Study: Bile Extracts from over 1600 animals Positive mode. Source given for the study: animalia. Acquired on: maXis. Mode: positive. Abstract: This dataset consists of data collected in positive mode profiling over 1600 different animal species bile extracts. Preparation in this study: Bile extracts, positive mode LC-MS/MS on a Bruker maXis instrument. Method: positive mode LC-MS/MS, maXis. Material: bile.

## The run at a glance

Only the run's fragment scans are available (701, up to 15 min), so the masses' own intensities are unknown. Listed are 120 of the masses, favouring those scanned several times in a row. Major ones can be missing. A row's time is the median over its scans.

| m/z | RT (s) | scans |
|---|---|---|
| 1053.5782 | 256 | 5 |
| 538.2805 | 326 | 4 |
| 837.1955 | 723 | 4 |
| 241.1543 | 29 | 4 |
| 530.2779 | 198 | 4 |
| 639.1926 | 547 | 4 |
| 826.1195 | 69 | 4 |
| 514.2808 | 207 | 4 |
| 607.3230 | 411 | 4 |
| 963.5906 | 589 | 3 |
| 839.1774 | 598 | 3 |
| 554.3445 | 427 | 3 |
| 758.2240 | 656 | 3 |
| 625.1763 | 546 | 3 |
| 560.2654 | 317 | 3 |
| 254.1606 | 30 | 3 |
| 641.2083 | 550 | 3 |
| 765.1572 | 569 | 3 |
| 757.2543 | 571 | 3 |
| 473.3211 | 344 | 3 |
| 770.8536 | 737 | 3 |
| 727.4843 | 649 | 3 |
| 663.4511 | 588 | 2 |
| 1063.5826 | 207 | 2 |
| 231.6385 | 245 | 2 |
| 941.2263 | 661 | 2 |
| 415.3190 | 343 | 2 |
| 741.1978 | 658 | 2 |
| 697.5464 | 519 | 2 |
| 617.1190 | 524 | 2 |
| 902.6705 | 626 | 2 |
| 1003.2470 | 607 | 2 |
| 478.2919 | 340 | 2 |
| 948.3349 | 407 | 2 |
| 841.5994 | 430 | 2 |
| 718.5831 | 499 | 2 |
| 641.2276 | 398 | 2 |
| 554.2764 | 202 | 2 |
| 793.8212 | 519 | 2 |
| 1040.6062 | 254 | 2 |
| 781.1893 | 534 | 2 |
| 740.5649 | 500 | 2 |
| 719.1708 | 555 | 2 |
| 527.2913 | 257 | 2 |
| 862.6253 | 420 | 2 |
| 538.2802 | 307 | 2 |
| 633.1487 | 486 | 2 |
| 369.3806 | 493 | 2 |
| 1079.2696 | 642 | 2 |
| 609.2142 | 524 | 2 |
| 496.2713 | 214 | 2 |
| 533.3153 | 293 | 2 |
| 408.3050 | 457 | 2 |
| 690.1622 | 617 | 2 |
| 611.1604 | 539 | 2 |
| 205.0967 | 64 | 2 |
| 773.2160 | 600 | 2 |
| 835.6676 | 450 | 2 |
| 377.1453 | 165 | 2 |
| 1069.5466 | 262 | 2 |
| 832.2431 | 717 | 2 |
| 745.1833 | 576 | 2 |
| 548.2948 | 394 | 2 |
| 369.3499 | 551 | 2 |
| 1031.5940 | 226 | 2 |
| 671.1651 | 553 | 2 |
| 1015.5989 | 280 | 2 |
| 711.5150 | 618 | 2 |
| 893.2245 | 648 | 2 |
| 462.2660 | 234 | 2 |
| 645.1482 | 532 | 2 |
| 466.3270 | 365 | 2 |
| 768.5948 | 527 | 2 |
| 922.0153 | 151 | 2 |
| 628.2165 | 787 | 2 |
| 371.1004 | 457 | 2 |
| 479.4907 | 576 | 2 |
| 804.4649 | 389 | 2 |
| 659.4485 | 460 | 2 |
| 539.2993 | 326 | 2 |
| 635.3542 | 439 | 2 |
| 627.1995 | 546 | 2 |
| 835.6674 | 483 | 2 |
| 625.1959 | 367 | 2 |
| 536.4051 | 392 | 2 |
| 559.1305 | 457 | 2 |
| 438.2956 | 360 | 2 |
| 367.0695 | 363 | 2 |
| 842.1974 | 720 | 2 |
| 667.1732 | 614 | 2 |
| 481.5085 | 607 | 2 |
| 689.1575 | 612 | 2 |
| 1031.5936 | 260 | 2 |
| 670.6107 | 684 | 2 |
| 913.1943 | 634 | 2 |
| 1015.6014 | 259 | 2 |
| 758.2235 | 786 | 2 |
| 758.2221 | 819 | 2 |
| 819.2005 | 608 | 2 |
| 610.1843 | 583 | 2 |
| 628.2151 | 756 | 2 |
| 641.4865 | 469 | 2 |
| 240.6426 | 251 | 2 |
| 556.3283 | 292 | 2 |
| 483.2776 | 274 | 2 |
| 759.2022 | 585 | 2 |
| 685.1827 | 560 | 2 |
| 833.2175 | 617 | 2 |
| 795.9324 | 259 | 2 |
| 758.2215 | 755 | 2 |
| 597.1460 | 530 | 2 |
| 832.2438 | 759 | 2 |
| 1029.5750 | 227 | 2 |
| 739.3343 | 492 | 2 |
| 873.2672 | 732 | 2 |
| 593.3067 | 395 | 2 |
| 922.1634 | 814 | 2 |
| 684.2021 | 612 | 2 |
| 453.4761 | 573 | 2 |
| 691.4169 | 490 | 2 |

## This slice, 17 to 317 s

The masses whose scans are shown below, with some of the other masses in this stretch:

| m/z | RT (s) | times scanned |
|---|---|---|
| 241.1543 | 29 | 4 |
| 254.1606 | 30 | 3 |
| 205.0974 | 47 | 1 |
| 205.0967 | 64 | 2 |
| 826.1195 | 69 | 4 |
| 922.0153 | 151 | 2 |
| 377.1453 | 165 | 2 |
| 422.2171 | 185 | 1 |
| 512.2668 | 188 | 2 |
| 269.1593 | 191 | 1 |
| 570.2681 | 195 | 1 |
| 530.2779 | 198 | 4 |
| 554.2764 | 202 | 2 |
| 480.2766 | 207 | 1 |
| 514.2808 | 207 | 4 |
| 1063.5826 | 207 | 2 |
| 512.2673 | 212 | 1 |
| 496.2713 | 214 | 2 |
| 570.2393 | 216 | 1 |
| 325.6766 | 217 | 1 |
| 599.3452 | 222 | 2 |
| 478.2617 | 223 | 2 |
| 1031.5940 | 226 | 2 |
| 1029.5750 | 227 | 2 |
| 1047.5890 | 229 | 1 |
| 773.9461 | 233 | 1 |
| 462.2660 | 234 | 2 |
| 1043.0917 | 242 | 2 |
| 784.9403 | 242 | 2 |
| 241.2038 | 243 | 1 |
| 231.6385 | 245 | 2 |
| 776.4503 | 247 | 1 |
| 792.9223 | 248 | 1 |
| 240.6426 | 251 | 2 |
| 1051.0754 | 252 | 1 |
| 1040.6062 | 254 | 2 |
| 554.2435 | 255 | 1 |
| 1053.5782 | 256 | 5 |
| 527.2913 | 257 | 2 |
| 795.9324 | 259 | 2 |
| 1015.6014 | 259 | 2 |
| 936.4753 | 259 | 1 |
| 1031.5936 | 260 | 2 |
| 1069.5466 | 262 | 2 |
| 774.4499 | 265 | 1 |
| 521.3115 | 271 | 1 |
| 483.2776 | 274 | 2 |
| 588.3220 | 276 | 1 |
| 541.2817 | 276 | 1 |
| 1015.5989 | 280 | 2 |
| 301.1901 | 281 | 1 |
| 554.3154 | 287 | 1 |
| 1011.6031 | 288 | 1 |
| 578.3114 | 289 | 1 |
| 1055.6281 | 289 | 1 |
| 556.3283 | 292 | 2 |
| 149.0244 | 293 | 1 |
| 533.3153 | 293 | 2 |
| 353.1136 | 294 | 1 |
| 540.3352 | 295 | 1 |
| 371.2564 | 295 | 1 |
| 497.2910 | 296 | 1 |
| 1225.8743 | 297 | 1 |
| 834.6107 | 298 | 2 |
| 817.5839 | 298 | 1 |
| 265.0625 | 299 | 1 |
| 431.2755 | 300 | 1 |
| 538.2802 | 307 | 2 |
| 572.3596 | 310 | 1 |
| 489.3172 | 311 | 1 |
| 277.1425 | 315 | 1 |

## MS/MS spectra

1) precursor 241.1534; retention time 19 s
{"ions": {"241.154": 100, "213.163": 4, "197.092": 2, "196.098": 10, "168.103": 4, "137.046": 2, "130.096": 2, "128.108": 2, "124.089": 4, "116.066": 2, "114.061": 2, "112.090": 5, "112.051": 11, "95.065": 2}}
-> Ion formula C12H21N2O3+; adduct and structure open. This scan alone may not settle the call.
Peak assignments: m/z 128.108 C7H14NO+ (C5H7NO2 lost) | m/z 168.103 C9H14NO2+ (C3H7NO lost) | m/z 196.098 C10H14NO3+ (C2H7N lost) | m/z 197.092 C9H13N2O3+ (C3H8 lost) | m/z 241.154 C12H21N2O3+ (precursor)

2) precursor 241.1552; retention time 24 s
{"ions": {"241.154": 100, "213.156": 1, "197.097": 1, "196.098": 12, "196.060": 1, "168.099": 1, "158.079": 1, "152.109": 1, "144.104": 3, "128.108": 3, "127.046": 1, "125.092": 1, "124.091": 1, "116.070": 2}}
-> Losses from the precursor: C2H7N to 196.098. Low-mass fragments fit 144.104 C7H14NO2+, 116.070 C5H10NO2+. Formula candidates: C12H21N2O3+ 0.14.

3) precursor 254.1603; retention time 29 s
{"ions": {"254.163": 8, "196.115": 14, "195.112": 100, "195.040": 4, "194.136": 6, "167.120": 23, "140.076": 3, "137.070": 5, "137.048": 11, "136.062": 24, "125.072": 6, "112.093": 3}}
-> [M+H]+ of C11H19N5O2; a weak lead is Verpacamide A, NC(N)=NCCCC1NC(=O)C2CCCN2C1=O or something close to it. This scan alone may not settle the call.
Peak assignments: m/z 125.072 C6H9N2O+ (C5H11N3O lost) | m/z 136.062 C5H6N5+ (C6H14O2 lost) | m/z 195.112 C10H15N2O2+ (CH5N3 lost) | m/z 254.163 C11H20N5O2+ (precursor)

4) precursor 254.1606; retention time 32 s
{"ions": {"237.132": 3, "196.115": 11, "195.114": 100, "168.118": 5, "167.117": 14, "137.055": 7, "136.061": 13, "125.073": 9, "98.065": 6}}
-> [M+H]+ of C11H19N5O2; a weak lead is Verpacamide A, NC(N)=NCCCC1NC(=O)C2CCCN2C1=O or something close to it. This scan alone may not settle the call.
Peak assignments: m/z 125.073 C6H9N2O+ (C5H11N3O lost) | m/z 136.061 C5H6N5+ (C6H14O2 lost) | m/z 167.117 C9H15N2O+ (C2H5N3O lost) | m/z 195.114 C10H15N2O2+ (CH5N3 lost)

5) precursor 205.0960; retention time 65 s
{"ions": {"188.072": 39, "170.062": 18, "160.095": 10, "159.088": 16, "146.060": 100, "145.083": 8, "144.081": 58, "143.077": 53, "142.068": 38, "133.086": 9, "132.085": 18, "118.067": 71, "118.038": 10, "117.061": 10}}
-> C11H13N2O2+; most likely C11H12N2O2 as [M+H]+. No structure assigned. This scan alone may not settle the call.
Peak assignments: m/z 118.067 C8H8N+ (C3H5NO2 lost) | m/z 144.081 C10H10N+ (CH3NO2 lost) | m/z 146.060 C9H8NO+ (C2H5NO lost) | m/z 188.072 C11H10NO2+ (NH3 lost)

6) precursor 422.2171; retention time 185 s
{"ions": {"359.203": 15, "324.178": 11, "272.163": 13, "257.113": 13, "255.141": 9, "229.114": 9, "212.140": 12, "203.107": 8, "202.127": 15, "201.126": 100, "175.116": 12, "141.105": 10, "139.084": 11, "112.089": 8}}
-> Tentative composition C22H32NO7+.
Peak assignments: m/z 201.126 C14H17O+ | m/z 203.107 C13H15O2+ | m/z 272.163 C17H22NO2+ (C5H10O5 lost) | m/z 324.178 C17H26NO5+ (C5H6O2 lost)

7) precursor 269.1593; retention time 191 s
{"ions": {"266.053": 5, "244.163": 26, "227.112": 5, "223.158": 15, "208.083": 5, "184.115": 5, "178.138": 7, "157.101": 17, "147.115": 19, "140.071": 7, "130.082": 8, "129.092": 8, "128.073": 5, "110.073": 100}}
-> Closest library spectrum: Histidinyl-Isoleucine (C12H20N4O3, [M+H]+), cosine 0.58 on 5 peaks; too weak to name it.

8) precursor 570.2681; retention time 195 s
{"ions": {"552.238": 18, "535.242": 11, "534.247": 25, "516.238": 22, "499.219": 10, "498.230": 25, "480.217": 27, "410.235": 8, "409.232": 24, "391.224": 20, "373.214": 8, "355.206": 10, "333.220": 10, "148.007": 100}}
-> Tentative composition C26H45NNaO9S+.
Peak assignments: m/z 148.007 C4H6NO3S+

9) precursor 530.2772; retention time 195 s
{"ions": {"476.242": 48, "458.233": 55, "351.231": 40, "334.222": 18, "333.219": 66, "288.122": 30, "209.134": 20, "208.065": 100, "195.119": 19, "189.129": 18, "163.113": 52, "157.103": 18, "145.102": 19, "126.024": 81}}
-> C26H44NO8S+; most likely C26H43NO8S as [M+H]+. No structure assigned.
Peak assignments: m/z 145.102 C11H13+ | m/z 157.103 C9H17S+ | m/z 163.113 C11H15O+ | m/z 208.065 C7H14NO4S+ | m/z 288.122 C16H18NO4+ | m/z 333.219 C24H29O+ | m/z 458.233 C26H36NO4S+ | m/z 476.242 C26H38NO5S+ (3 H2O lost)

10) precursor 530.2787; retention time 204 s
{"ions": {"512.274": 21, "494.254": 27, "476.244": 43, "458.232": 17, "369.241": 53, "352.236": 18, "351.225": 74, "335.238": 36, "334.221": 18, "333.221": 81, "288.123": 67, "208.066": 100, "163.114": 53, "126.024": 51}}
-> C26H44NO8S+; most likely C26H43NO8S as [M+H]+. No structure assigned. Class: Steroids and steroid derivatives.
Candidates for C26H43NO8S [M+H]+, with the chance of each: CC(C=CC(=O)NCCS(=O)(=O)O)C1CCC2C3C(O)C(O)C4CC(O)CCC4(C)C3CC(O)C12C: 10% | not listed: 90%
Peak assignments: m/z 126.024 C2H8NO3S+ | m/z 163.114 C8H19OS+ | m/z 208.066 C7H14NO4S+ | m/z 352.236 C16H34NO7+ (C10H10OS lost) | m/z 369.241 C24H33O3+ | m/z 458.232 C26H36NO4S+ | m/z 476.244 C26H38NO5S+ (3 H2O lost) | m/z 494.254 C26H40NO6S+ (2 H2O lost)

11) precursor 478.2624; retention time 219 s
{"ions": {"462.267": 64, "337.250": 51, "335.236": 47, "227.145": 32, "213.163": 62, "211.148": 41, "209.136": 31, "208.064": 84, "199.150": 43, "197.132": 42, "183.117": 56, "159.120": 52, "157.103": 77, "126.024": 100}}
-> C26H40NO5S+; most likely C26H43NO7S as [M+H-2H2O]+. No structure assigned.
Peak assignments: m/z 157.103 C9H17S+ | m/z 159.120 C9H19S+ | m/z 183.117 C14H15+ | m/z 197.132 C15H17+ | m/z 208.064 C7H14NO4S+ | m/z 209.136 C13H21S+ | m/z 211.148 C16H19+ | m/z 213.163 C16H21+ | m/z 335.236 C24H31O+ | m/z 337.250 C24H33O+ (C2H7NO4S lost)

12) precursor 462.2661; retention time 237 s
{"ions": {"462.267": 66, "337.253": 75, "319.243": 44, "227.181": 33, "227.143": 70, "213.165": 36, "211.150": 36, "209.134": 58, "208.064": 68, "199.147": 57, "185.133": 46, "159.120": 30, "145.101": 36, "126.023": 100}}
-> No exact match. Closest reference: Taurodeoxycholic acid, CC(CCC(=O)NCCS(=O)(=O)O)C1CCC2C3CCC4CC(O)CCC4(C)C3CC(O)C12C ([M+H-2H2O]+ 464.2829), shifted by -2.0157 (-H2). That gives C26H40NO4S+. The link is tentative.
Peak assignments: m/z 126.023 C2H8NO3S+ | m/z 145.101 C11H13+ | m/z 159.120 C9H19S+ | m/z 185.133 C14H17+ | m/z 199.147 C15H19+ | m/z 208.064 C7H14NO4S+ | m/z 227.143 C16H19O+ | m/z 462.267 C26H40NO4S+ (precursor)

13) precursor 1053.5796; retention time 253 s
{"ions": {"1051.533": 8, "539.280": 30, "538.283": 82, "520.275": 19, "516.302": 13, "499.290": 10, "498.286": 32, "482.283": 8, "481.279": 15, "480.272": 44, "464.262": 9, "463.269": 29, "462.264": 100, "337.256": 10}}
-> Ion formula C52H90N2NaO14S2+; adduct and structure open. Class: Steroids and steroid derivatives.

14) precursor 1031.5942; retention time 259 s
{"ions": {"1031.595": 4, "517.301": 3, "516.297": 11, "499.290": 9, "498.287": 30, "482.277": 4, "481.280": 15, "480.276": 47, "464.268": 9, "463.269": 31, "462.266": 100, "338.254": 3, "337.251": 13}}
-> Ion formula C52H91N2O14S2+; adduct and structure open.

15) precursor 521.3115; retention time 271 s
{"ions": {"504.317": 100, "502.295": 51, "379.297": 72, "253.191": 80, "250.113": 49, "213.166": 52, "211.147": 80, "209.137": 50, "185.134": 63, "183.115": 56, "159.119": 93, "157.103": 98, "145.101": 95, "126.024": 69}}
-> Tentative composition C29H45O8+. Some main peaks are unassigned, so the spectrum may be mixed.

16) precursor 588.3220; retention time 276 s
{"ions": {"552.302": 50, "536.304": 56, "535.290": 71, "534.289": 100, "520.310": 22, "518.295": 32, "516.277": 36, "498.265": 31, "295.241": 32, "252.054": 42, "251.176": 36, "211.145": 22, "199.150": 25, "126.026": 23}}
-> Tentative composition C29H50NO9S+. Class: Steroids and steroid derivatives.
Peak assignments: m/z 252.054 C8H14NO6S+ | m/z 295.241 C22H31+ | m/z 516.277 C29H42NO5S+ | m/z 534.289 C29H44NO6S+ (3 H2O lost) | m/z 535.290 C26H47O9S+ (C3H3N lost) | m/z 552.302 C29H46NO7S+ (2 H2O lost)

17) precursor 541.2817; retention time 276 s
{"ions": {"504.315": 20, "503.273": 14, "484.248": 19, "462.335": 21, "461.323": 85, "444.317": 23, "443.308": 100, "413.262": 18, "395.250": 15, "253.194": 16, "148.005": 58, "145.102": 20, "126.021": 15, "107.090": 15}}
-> Ion formula C26H46NaO8S+; adduct and structure open. Class: Steroids and steroid derivatives. This scan alone may not settle the call.
Peak assignments: m/z 145.102 C11H13+ | m/z 395.250 C19H39O6S+ (C7H7NaO2 lost) | m/z 461.323 C26H46NaO5+ (SO3 lost) | m/z 503.273 C25H43O8S+ (CH3Na lost)

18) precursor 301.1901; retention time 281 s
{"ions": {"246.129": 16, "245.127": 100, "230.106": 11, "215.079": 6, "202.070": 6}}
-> C18H25N2O2+; most likely C18H24N2O2 as [M+H]+. No structure assigned.
Peak assignments: m/z 245.127 C14H17N2O2+ (C4H8 lost)

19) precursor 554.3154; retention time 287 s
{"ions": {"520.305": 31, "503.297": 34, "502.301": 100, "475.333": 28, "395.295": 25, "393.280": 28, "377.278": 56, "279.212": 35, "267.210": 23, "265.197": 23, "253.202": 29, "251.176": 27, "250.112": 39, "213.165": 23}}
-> Tentative composition C29H48NO7S+.
Peak assignments: m/z 250.112 C10H20NO4S+ | m/z 267.210 C20H27+ | m/z 503.297 C29H43O7+

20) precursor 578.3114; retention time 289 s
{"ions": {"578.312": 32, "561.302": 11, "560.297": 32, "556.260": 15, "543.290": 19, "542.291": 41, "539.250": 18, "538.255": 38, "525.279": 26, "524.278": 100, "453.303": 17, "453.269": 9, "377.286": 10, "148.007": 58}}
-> C29H49NNaO7S+; most likely C29H49NO7S as [M+Na]+. No structure assigned. Class: Steroids and steroid derivatives.
Candidates for C29H49NO7S [M+Na]+, with the chance of each: CC(=CCCC(C)C1CCC2C3C(O)CC4CC(O)CCC4(C)C3CC(O)C12C)C(=O)NCCS(=O)(=O)O (in silico): 14% | not listed: 86%
Peak assignments: m/z 148.007 C4H6NO3S+ | m/z 560.297 C29H47NNaO6S+ (H2O lost) | m/z 578.312 C29H49NNaO7S+ (precursor)

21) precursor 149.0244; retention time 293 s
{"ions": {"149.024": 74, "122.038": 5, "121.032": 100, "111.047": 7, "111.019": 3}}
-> Tentative composition C8H5O3+. This scan alone may not settle the call.

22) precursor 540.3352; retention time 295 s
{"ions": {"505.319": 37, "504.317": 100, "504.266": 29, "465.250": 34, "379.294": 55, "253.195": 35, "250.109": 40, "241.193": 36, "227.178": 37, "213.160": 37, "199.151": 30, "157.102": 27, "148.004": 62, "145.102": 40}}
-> Tentative composition C29H50NO6S+.
Peak assignments: m/z 145.102 C11H13+ | m/z 157.102 C12H13+ | m/z 199.151 C12H23S+ | m/z 227.178 C17H23+ | m/z 241.193 C18H25+ | m/z 253.195 C19H25+ | m/z 504.317 C29H46NO4S+ (2 H2O lost)

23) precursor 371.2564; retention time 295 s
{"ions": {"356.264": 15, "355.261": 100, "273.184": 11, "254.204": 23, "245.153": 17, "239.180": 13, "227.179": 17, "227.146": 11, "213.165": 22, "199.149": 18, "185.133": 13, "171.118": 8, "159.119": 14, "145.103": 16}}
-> Ion formula C24H35O3+; adduct and structure open.
Peak assignments: m/z 145.103 C11H13+ | m/z 159.119 C12H15+ | m/z 171.118 C13H15+ | m/z 185.133 C14H17+ (C10H18O3 lost) | m/z 199.149 C15H19+ (C9H16O3 lost) | m/z 213.165 C16H21+ (C8H14O3 lost) | m/z 227.146 C16H19O+ (C8H16O2 lost) | m/z 227.179 C17H23+ (C7H12O3 lost) | m/z 239.180 C18H23+ (C6H12O3 lost) | m/z 245.153 C16H21O2+ (C8H14O lost) | m/z 273.184 C18H25O2+ (C6H10O lost)

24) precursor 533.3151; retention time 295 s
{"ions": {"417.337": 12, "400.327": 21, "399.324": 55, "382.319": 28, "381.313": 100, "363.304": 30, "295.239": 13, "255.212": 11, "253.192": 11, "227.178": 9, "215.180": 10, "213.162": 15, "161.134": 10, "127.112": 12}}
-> Ion formula C27H49O8S+; adduct and structure open. Some main peaks are unassigned, so the spectrum may be mixed.

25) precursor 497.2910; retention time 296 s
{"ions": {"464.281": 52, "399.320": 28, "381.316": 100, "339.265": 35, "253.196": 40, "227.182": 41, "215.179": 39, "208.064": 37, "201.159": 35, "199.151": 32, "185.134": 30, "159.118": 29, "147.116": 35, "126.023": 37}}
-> Tentative composition C27H45O6S+. Class: Steroids and steroid derivatives.
Peak assignments: m/z 147.116 C11H15+ | m/z 199.151 C12H23S+ | m/z 215.179 C16H23+ | m/z 227.182 C14H27S+ | m/z 339.265 C24H35O+ | m/z 381.316 C24H45OS+ (C3O5 lost)

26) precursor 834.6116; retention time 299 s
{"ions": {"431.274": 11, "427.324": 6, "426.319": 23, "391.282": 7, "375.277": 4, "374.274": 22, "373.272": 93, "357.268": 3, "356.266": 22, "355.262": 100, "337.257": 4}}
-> Ion formula C48H84NO10+; adduct and structure open. Class: Steroids and steroid derivatives.
Peak assignments: m/z 355.262 C24H35O2+ | m/z 373.272 C24H37O3+ | m/z 391.282 C24H39O4+ | m/z 431.274 C33H35+

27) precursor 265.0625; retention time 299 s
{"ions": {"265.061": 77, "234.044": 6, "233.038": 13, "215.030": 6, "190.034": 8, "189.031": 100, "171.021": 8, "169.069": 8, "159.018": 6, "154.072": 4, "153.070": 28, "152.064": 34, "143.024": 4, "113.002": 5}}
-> [M+H]+ of C13H13O4P; best candidate, uncertain: methyl diphenyl phosphate, COP(=O)(Oc1ccccc1)Oc1ccccc1.
Candidates for C13H13O4P [M+H]+, with the chance of each: methyl diphenyl phosphate, COP(=O)(Oc1ccccc1)Oc1ccccc1: 69% | not listed: 31%
Peak assignments: m/z 153.070 C12H9+ (CH5O4P lost) | m/z 171.021 C7H8O3P+ (C6H6O lost) | m/z 189.031 C7H10O4P+ (C6H4 lost) | m/z 233.038 C12H10O3P+ (CH4O lost) | m/z 265.061 C13H14O4P+ (precursor)

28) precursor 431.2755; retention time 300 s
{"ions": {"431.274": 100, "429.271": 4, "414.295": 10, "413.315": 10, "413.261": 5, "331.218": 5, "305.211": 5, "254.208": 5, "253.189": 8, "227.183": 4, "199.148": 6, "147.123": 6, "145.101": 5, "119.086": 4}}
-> Ion formula C24H40NaO5+; adduct and structure open. This scan alone may not settle the call.

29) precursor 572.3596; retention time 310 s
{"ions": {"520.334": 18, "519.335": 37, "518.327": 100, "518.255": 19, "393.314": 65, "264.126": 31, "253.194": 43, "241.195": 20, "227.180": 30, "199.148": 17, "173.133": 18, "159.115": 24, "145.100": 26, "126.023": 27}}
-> C30H54NO7S+; most likely C30H53NO7S as [M+H]+. No structure assigned. Class: Steroids and steroid derivatives. This scan alone may not settle the call.
Candidates for C30H53NO7S [M+H]+, with the chance of each: CC(CCC(C)C1CCC2C3C(O)CC4CC(O)CCC4(C)C3CC(O)C12C)C(C)C(=O)NCCS(=O)(=O)O (in silico): 10% | CC(C)C(CCC(C)C1CCC2C3C(O)CC4CC(O)CCC4(C)C3CC(O)C12C)C(=O)NCCS(=O)(=O)O (in silico): 3% | not listed: 87%
Peak assignments: m/z 126.023 C2H8NO3S+ | m/z 145.100 C11H13+ | m/z 159.115 C12H15+ | m/z 173.133 C13H17+ | m/z 199.148 C15H19+ | m/z 227.180 C17H23+ | m/z 241.195 C18H25+ | m/z 253.194 C19H25+ | m/z 264.126 C11H22NO4S+ | m/z 518.327 C30H48NO4S+ (3 H2O lost) | m/z 519.335 C27H51O7S+ (C3H3N lost)

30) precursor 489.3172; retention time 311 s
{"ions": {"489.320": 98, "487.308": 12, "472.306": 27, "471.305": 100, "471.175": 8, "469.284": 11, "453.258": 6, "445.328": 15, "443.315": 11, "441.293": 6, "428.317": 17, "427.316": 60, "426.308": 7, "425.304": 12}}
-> C27H46NaO6+; most likely C27H46O6 as [M+Na]+. No structure assigned. Class: Steroids and steroid derivatives.
Candidates for C27H46O6 [M+Na]+, with the chance of each: CC(CCC(O)C(C)C(=O)O)C1CCC2C3C(O)CC4CC(O)CCC4(C)C3CC(O)C12C: 7% | CC(CCCC(C)(O)C(=O)O)C1CCC2C3C(O)CC4CC(O)CCC4(C)C3CC(O)C12C: 5% | not listed: 88%
Peak assignments: m/z 425.304 C26H42NaO3+ (CH2O2 + H2O lost) | m/z 427.316 C26H44NaO3+ (CH2O3 lost) | m/z 441.293 C26H42NaO4+ (CH4O2 lost) | m/z 443.315 C26H44NaO4+ (CH2O2 lost) | m/z 445.328 C26H46NaO4+ (CO2 lost) | m/z 471.305 C27H44NaO5+ (H2O lost) | m/z 489.320 C27H46NaO6+ (precursor)

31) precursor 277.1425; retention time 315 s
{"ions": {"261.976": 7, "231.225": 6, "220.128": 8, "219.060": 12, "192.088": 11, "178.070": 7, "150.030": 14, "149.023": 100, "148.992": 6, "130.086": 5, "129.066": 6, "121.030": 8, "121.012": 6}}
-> Tentative composition C16H21O4+. This scan alone may not settle the call.
Peak assignments: m/z 149.023 C8H5O3+ (C8H16O lost)

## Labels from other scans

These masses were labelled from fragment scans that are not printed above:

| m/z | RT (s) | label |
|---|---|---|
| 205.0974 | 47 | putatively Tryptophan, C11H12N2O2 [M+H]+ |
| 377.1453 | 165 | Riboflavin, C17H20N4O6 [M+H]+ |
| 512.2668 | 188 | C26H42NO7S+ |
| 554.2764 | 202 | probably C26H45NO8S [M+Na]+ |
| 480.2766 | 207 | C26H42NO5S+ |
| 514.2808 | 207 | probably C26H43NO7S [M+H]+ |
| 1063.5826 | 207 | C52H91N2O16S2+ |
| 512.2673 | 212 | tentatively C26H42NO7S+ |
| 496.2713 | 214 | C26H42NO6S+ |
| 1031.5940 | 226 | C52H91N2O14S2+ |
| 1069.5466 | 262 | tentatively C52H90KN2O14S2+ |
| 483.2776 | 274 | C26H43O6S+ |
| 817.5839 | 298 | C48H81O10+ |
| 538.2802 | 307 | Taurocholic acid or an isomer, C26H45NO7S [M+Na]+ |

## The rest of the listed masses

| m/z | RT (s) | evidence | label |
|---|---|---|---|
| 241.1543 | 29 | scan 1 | probably C12H21N2O3+ |
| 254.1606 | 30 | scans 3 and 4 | tentatively Verpacamide A or an isomer, C11H19N5O2 [M+H]+ |
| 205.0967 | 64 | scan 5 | probably C11H12N2O2 [M+H]+ |
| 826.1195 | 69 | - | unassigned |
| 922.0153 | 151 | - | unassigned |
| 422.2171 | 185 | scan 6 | tentatively C22H32NO7+ |
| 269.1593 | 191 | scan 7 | unassigned |
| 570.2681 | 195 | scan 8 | tentatively C26H45NNaO9S+ |
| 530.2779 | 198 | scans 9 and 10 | probably C26H43NO8S [M+H]+ |
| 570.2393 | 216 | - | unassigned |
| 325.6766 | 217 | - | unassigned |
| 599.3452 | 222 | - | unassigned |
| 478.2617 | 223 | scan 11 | probably C26H43NO7S [M+H-2H2O]+ |
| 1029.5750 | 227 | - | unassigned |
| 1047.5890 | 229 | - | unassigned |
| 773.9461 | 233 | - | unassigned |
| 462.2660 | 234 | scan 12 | C26H40NO4S+ |
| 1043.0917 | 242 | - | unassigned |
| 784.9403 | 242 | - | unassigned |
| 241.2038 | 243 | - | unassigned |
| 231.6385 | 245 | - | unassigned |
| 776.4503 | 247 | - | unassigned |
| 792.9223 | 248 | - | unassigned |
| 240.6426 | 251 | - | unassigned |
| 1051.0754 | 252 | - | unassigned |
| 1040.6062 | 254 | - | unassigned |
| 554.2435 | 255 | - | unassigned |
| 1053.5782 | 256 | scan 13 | C52H90N2NaO14S2+ |
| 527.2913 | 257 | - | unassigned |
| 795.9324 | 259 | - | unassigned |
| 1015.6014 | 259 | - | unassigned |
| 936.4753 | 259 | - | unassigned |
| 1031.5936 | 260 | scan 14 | C52H91N2O14S2+ |
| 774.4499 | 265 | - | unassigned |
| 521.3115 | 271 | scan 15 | tentatively C29H45O8+ (the spectrum may be mixed) |
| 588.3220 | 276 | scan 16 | tentatively C29H50NO9S+ |
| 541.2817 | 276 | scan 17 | probably C26H46NaO8S+ |
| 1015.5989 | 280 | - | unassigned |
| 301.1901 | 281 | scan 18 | probably C18H24N2O2 [M+H]+ |
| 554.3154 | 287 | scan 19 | tentatively C29H48NO7S+ |
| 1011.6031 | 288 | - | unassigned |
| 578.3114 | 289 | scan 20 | probably C29H49NO7S [M+Na]+ |
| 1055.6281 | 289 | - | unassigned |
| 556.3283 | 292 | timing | probably [M+H]+ of the molecule that gives 578.3114 (C29H49NO7S) |
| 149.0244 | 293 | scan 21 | tentatively C8H5O3+ |
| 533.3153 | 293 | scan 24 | probably C27H49O8S+ (the spectrum may be mixed) |
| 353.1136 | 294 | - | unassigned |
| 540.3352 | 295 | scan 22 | tentatively C29H50NO6S+ |
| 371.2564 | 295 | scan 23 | C24H35O3+ |
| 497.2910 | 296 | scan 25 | tentatively C27H45O6S+ |
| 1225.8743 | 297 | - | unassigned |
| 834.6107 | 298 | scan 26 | C48H84NO10+ |
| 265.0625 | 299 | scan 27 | tentatively methyl diphenyl phosphate, C13H13O4P [M+H]+, usually a lab contaminant |
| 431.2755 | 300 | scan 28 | probably C24H40NaO5+ |
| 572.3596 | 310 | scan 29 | probably C30H53NO7S [M+H]+ |
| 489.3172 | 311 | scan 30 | probably C27H46O6 [M+Na]+ |
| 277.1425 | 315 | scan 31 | tentatively C16H21O4+ |

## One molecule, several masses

- At 289 s, 2 masses probably come from one molecule, C29H49NO7S: 578.3114 [M+Na]+ and 556.3283 [M+H]+.